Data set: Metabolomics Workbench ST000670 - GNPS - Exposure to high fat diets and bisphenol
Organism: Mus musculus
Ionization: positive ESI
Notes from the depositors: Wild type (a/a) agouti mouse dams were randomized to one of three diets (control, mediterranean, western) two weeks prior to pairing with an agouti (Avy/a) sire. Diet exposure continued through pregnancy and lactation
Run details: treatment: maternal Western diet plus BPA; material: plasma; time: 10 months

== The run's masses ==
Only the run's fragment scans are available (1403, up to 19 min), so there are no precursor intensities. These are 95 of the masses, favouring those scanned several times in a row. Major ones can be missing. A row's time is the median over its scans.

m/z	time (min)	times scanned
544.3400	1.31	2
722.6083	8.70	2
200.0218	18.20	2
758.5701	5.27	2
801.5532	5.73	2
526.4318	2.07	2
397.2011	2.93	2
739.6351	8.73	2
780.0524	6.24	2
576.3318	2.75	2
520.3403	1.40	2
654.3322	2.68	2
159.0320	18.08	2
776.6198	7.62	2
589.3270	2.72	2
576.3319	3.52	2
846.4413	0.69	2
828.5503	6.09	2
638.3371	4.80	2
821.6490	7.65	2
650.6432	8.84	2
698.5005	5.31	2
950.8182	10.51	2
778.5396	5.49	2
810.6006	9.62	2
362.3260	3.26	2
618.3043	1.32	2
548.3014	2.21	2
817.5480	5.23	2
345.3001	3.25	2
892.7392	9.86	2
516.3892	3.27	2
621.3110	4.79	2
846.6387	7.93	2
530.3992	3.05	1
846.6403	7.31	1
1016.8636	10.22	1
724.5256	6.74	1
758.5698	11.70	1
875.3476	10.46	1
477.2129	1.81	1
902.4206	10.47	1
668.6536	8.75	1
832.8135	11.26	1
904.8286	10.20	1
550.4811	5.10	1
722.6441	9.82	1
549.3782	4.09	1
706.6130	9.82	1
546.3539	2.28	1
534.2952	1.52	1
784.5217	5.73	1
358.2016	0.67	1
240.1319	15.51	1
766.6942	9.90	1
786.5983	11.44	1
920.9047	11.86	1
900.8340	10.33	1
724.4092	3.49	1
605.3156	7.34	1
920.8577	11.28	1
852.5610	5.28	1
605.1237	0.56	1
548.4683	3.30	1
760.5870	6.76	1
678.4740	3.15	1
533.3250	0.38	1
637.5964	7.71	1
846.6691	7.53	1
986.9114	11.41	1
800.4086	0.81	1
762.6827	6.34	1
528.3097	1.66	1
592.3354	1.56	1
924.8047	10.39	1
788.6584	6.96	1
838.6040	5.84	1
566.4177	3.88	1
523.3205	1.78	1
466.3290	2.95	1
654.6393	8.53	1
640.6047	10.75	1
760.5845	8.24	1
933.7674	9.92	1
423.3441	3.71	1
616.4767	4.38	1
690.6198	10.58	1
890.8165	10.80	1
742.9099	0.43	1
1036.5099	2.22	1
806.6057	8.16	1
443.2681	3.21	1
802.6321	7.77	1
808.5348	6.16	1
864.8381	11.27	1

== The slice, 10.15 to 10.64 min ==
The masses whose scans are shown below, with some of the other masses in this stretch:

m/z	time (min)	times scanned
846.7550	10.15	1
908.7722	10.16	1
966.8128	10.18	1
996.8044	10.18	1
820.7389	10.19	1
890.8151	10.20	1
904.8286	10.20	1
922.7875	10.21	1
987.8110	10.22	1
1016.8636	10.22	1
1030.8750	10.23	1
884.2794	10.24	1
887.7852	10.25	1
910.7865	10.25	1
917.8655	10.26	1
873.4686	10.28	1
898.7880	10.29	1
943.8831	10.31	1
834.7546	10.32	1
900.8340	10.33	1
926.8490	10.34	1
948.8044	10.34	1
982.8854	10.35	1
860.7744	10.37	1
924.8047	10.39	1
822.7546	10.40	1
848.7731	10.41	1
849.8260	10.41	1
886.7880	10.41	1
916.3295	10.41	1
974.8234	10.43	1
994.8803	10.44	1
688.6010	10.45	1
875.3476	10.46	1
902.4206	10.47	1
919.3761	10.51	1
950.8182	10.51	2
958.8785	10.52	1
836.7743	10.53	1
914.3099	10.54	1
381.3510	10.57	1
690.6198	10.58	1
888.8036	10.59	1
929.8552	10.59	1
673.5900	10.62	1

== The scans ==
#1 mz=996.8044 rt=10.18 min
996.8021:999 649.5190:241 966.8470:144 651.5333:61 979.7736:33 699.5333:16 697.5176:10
Level 3: TG 62:12 | C65H102O6 | [M+NH4]+.
Peak assignments:
- 996.8021 C65H106NO6+ (precursor)
- 979.7736 C65H103O6+
- 699.5333 C47H71O4+
- 697.5176 C47H69O4+
- 651.5333 C43H71O4+
- 649.5190 C43H69O4+

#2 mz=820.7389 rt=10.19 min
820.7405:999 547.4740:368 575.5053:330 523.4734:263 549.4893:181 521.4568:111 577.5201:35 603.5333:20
[M+NH4]+ of TG 48:2, C51H94O6 (rule-based lipid annotation).
Peak assignments:
- 820.7405 C51H98NO6+ (precursor)
- 603.5333 C39H71O4+
- 577.5201 C37H69O4+
- 575.5053 C37H67O4+
- 549.4893 C35H65O4+
- 547.4740 C35H63O4+
- 523.4734 C33H63O4+
- 521.4568 C33H61O4+

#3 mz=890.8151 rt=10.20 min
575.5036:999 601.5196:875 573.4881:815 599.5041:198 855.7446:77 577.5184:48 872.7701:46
Ion formula probably C56H108NO6+.

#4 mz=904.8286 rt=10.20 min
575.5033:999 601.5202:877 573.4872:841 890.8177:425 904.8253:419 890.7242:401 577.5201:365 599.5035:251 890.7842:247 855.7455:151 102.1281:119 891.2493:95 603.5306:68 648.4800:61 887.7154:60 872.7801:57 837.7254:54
Composition C57H110NO6+; not identified further.

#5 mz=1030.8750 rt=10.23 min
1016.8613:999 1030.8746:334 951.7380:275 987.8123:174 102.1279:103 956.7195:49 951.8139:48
Ion formula probably C67H116NO6+. This scan alone may not settle the call.
Peak assignments:
- 1030.8746 C67H116NO6+ (precursor)
- 1016.8613 C66H114NO6+
- 951.8139 C65H107O4+

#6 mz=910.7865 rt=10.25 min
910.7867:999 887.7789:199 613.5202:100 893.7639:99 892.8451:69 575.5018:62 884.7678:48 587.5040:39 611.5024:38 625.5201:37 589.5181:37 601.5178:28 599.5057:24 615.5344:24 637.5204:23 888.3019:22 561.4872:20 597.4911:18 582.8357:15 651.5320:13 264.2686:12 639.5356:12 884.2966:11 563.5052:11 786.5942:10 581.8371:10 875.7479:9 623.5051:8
Composition C58H104NO6+; not identified further.
Peak assignments:
- 910.7867 C58H104NO6+ (precursor)
- 893.7639 C58H101O6+
- 884.7678 C56H102NO6+
- 875.7479 C58H99O5+
- 651.5320 C43H71O4+
- 639.5356 C42H71O4+
- 637.5204 C42H69O4+
- 625.5201 C41H69O4+
- 623.5051 C41H67O4+
- 615.5344 C40H71O4+
- 613.5202 C40H69O4+
- 611.5024 C40H67O4+
- 601.5178 C39H69O4+
- 599.5057 C39H67O4+
- 597.4911 C39H65O4+
- 589.5181 C38H69O4+
- 587.5040 C38H67O4+
- 575.5018 C37H67O4+
- 563.5052 C36H67O4+
- 561.4872 C36H65O4+
- 264.2686 C18H34N+

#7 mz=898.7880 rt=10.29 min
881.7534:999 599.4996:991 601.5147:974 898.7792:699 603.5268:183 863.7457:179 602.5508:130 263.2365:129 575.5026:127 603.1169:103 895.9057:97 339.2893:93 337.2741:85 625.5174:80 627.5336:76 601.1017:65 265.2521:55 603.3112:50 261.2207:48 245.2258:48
triacylglycerol; TG 54:5; C57H100O6; [M+NH4]+.
Peak assignments:
- 898.7792 C57H104NO6+ (precursor)
- 881.7534 C57H101O6+
- 863.7457 C57H99O5+
- 627.5336 C41H71O4+
- 625.5174 C41H69O4+
- 603.5268 C38H69NO4+•
- 602.5508 C39H72NO3+
- 599.4996 C39H67O4+
- 575.5026 C37H67O4+
- 339.2893 C21H39O3+
- 337.2741 C21H37O3+
- 265.2521 C18H33O+
- 263.2365 C18H31O+
- 261.2207 C18H29O+
- 245.2258 C18H29+

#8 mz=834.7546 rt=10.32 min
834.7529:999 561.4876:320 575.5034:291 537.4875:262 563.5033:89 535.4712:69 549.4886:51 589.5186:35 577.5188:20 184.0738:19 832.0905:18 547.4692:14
[M+NH4]+ of TG 49:2, C52H96O6 (rule-based lipid annotation). Sum composition; the individual chains are not resolved.
Peak assignments:
- 834.7529 C52H100NO6+ (precursor)
- 589.5186 C38H69O4+
- 577.5188 C37H69O4+
- 575.5034 C37H67O4+
- 563.5033 C36H67O4+
- 561.4876 C36H65O4+
- 549.4886 C35H65O4+
- 547.4692 C35H63O4+
- 537.4875 C34H65O4+
- 535.4712 C34H63O4+

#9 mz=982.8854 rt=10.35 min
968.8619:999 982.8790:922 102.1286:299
Ion formula probably C63H116NO6+. This scan alone may not settle the call.
Peak assignments:
- 982.8790 C63H116NO6+ (precursor)
- 968.8619 C62H114NO6+

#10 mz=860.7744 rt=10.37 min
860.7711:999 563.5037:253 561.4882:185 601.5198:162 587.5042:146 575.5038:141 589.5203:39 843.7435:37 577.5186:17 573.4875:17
triacylglycerol; TG 51:3; C54H98O6; [M+NH4]+.
Peak assignments:
- 860.7711 C54H102NO6+ (precursor)
- 843.7435 C54H99O6+
- 601.5198 C39H69O4+
- 589.5203 C38H69O4+
- 587.5042 C38H67O4+
- 577.5186 C37H69O4+
- 575.5038 C37H67O4+
- 573.4875 C37H65O4+
- 563.5037 C36H67O4+
- 561.4882 C36H65O4+

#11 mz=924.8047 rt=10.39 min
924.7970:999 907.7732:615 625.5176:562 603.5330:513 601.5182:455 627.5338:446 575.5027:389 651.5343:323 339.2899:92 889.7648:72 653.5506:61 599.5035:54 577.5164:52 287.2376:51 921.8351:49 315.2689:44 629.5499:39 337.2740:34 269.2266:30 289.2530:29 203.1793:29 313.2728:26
Lipid: TG 56:6 (C59H102O6, [M+NH4]+).
Peak assignments:
- 924.7970 C59H106NO6+ (precursor)
- 907.7732 C59H103O6+
- 889.7648 C59H101O5+
- 653.5506 C43H73O4+
- 651.5343 C43H71O4+
- 629.5499 C41H73O4+
- 627.5338 C41H71O4+
- 625.5176 C41H69O4+
- 603.5330 C39H71O4+
- 601.5182 C39H69O4+
- 599.5035 C39H67O4+
- 577.5164 C37H69O4+
- 575.5027 C37H67O4+
- 339.2899 C21H39O3+
- 337.2740 C21H37O3+
- 315.2689 C22H35O+
- 313.2728 C19H37O3+
- 289.2530 C20H33O+
- 287.2376 C20H31O+
- 269.2266 C20H29+
- 203.1793 C15H23+

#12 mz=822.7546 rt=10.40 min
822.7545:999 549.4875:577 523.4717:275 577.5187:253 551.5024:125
triacylglycerol; TG 48:1; C51H96O6; [M+NH4]+.
Peak assignments:
- 822.7545 C51H100NO6+ (precursor)
- 577.5187 C37H69O4+
- 551.5024 C35H67O4+
- 549.4875 C35H65O4+
- 523.4717 C33H63O4+

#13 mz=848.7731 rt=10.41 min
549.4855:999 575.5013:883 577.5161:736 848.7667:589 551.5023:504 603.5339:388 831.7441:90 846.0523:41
Lipid: TG 50:2 (C53H98O6, [M+NH4]+). Only the total of carbons and double bonds is known.
Peak assignments:
- 848.7667 C53H102NO6+ (precursor)
- 831.7441 C53H99O6+
- 603.5339 C39H71O4+
- 577.5161 C37H69O4+
- 575.5013 C37H67O4+
- 551.5023 C35H67O4+
- 549.4855 C35H65O4+

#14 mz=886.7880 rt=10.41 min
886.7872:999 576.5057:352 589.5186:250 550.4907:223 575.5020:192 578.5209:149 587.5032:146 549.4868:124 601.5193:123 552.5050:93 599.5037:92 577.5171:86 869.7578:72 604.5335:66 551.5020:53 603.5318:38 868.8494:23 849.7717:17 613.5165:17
Level 3: TG 53:4 | C56H100O6 | [M+NH4]+.
Peak assignments:
- 886.7872 C56H104NO6+ (precursor)
- 869.7578 C56H101O6+
- 613.5165 C40H69O4+
- 604.5335 C38H70NO4+
- 603.5318 C39H71O4+
- 601.5193 C39H69O4+
- 599.5037 C39H67O4+
- 589.5186 C38H69O4+
- 587.5032 C38H67O4+
- 577.5171 C37H69O4+
- 575.5020 C37H67O4+
- 551.5020 C35H67O4+
- 549.4868 C35H65O4+

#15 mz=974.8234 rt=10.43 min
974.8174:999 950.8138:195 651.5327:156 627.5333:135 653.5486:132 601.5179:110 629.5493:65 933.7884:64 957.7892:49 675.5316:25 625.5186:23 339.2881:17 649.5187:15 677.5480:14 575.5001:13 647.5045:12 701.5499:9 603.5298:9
Composition C63H108NO6+; not identified further.
Peak assignments:
- 974.8174 C63H108NO6+ (precursor)
- 957.7892 C63H105O6+
- 933.7884 C61H105O6+
- 701.5499 C47H73O4+
- 677.5480 C45H73O4+
- 675.5316 C45H71O4+
- 653.5486 C43H73O4+
- 651.5327 C43H71O4+
- 649.5187 C43H69O4+
- 647.5045 C43H67O4+
- 629.5493 C41H73O4+
- 627.5333 C41H71O4+
- 625.5186 C41H69O4+
- 601.5179 C39H69O4+
- 575.5001 C37H67O4+
- 339.2881 C21H39O3+

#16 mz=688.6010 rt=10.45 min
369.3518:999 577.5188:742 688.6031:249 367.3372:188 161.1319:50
Composition C47H78NO2+; not identified further. Likely class: Steroids and steroid derivatives.
Peak assignments:
- 688.6031 C47H78NO2+ (precursor)
- 577.5188 C40H67NO+•
- 369.3518 C27H45+
- 367.3372 C27H43+
- 161.1319 C12H17+

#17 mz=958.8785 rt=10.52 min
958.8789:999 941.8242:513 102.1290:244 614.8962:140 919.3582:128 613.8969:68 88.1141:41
Ion formula probably C61H116NO6+.

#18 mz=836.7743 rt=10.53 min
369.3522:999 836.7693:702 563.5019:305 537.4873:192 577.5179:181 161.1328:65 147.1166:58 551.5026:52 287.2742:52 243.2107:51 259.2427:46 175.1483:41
Level 3: TG 49:1 | C52H98O6 | [M+NH4]+.
Peak assignments:
- 836.7693 C52H102NO6+ (precursor)
- 577.5179 C37H69O4+
- 563.5019 C36H67O4+
- 551.5026 C35H67O4+
- 537.4873 C34H65O4+
- 369.3522 C27H45+
- 287.2742 C21H35+
- 259.2427 C19H31+
- 243.2107 C18H27+
- 175.1483 C13H19+
- 161.1328 C12H17+
- 147.1166 C11H15+

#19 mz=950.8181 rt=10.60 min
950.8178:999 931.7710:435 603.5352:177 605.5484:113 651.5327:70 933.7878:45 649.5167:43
triacylglycerol; TG 58:7; C61H104O6; [M+NH4]+. Sum composition; the individual chains are not resolved.
Peak assignments:
- 950.8178 C61H108NO6+ (precursor)
- 933.7878 C61H105O6+
- 651.5327 C43H71O4+
- 649.5167 C43H69O4+
- 605.5484 C39H73O4+
- 603.5352 C39H71O4+

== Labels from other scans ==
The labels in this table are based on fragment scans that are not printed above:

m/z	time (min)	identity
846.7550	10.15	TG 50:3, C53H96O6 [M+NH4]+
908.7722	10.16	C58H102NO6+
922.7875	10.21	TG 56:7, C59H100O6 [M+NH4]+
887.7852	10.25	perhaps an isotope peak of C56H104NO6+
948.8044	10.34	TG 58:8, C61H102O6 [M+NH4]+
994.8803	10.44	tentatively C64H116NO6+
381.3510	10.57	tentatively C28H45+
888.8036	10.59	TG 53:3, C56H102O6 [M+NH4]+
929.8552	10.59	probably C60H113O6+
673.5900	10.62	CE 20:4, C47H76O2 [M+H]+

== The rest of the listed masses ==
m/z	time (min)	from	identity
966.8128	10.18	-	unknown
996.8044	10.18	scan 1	TG 62:12, C65H102O6 [M+NH4]+
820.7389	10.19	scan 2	TG 48:2, C51H94O6 [M+NH4]+
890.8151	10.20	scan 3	tentatively C56H108NO6+
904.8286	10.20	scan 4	probably C57H110NO6+
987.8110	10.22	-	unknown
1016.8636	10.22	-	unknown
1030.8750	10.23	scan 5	tentatively C67H116NO6+
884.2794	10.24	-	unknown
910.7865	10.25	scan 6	C58H104NO6+
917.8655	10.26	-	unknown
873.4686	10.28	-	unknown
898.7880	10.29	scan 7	TG 54:5, C57H100O6 [M+NH4]+
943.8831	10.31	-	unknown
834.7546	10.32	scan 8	TG 49:2, C52H96O6 [M+NH4]+
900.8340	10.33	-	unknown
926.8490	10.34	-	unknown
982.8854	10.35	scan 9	tentatively C63H116NO6+
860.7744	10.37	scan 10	TG 51:3, C54H98O6 [M+NH4]+
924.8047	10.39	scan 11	TG 56:6, C59H102O6 [M+NH4]+
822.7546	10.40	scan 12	TG 48:1, C51H96O6 [M+NH4]+
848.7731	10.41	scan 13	TG 50:2, C53H98O6 [M+NH4]+
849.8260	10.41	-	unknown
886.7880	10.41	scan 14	TG 53:4, C56H100O6 [M+NH4]+
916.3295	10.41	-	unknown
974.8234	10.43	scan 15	C63H108NO6+
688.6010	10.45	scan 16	C47H78NO2+
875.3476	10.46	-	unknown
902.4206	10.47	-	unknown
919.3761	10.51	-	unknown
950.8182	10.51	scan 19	TG 58:7, C61H104O6 [M+NH4]+
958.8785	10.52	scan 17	tentatively C61H116NO6+
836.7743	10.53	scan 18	TG 49:1, C52H98O6 [M+NH4]+
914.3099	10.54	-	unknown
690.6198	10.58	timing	probably [M+NH4]+ of the molecule that gives 673.5900 (CE 20:4)

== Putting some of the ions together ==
- At 10.62 min, 2 masses probably come from one molecule, CE 20:4 (C47H76O2): 673.5900 [M+H]+ and 690.6198 [M+NH4]+.